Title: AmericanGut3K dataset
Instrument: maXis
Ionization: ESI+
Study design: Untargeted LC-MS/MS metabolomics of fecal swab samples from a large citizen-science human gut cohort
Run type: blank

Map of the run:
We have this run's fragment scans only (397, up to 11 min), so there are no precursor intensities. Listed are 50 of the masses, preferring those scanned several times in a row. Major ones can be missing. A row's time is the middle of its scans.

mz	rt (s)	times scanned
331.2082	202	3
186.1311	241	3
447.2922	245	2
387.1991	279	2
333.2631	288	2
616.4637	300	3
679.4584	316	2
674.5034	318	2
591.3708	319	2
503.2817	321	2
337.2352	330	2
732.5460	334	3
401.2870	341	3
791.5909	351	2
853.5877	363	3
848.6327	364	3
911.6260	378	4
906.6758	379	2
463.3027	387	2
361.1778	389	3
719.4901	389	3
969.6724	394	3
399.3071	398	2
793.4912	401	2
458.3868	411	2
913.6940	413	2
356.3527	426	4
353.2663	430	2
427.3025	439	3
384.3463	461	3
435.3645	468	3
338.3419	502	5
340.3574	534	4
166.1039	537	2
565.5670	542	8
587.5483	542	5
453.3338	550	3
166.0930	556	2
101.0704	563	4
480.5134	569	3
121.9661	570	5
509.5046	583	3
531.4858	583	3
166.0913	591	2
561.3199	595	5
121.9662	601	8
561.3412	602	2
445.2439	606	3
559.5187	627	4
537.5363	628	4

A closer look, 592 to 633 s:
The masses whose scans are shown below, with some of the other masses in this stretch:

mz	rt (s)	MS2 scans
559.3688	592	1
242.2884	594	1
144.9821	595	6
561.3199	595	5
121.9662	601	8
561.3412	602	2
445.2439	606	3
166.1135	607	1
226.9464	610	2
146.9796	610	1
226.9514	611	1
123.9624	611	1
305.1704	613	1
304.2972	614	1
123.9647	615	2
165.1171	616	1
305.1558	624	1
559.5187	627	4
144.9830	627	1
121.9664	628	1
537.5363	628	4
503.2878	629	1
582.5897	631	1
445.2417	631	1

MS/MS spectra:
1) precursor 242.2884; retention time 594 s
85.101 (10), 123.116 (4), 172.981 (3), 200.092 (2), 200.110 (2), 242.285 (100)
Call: No annotation.

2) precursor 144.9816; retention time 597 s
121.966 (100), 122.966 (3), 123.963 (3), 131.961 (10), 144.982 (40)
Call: Reads as inorganic or metal-containing ion.

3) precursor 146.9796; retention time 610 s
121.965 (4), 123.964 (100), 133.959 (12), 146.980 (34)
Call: Reads as inorganic or metal-containing ion.

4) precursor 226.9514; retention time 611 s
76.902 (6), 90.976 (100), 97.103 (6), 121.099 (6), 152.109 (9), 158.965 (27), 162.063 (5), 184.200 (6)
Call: Reads as salt cluster ion.

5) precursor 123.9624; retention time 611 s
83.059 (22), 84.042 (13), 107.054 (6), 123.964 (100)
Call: Reads as inorganic or metal-containing ion. A better scan would help confirm this.

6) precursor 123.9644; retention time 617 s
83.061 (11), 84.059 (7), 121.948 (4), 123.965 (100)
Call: Reads as inorganic or metal-containing ion. A better scan would help confirm this.

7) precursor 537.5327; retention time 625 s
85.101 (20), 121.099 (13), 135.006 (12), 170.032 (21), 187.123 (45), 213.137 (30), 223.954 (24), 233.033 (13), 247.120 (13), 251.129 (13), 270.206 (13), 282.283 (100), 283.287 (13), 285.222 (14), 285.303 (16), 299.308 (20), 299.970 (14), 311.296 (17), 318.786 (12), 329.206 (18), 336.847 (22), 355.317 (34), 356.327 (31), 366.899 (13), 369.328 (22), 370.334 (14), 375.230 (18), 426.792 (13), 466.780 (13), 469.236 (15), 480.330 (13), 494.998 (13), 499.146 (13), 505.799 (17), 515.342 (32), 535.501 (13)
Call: Ion formula probably C34H69N2O2+. A better scan would help confirm this.

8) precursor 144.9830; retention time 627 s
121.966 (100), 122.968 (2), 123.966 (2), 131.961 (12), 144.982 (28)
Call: Ion formula probably C5H2N2NaS+. This spectrum alone may not be enough to confirm it. Much of the strong signal is not assigned to this ion.

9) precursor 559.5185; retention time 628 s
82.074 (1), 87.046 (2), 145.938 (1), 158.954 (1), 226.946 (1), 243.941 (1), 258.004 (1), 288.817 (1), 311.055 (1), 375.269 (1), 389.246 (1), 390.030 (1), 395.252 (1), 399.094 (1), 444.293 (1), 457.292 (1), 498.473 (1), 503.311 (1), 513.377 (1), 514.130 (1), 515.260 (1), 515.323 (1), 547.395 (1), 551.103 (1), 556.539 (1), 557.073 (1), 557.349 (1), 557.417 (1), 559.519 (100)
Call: Ion formula probably C34H68N2NaO2+. Another ion of the same compound would help confirm this.

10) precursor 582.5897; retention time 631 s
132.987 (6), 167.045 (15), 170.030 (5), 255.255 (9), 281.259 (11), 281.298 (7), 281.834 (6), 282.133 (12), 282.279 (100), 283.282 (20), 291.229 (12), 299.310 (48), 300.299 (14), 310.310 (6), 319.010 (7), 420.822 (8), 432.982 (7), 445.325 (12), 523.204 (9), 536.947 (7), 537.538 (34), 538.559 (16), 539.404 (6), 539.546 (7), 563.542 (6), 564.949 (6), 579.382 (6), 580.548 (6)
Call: Ion formula probably C36H76N3O2+. A better scan would help confirm this.

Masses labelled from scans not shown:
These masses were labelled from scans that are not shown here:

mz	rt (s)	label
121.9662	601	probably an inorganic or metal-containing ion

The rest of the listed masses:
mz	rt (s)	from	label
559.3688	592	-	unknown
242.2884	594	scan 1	unknown
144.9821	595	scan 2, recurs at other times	probably an inorganic or metal-containing ion (perhaps background, or a peak's tail)
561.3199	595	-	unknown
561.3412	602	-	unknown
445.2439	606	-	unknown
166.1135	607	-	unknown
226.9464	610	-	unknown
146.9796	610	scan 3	probably an inorganic or metal-containing ion
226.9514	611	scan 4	probably a salt cluster ion
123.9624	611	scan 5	probably an inorganic or metal-containing ion
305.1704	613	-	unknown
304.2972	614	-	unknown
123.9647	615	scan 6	probably an inorganic or metal-containing ion
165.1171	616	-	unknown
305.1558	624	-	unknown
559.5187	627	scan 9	tentatively C34H68N2NaO2+
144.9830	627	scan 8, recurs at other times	tentatively C5H2N2NaS+ (the spectrum may be mixed) (perhaps background, or a peak's tail)
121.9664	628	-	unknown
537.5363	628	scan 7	tentatively C34H69N2O2+
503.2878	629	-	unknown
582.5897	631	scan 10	tentatively C36H76N3O2+
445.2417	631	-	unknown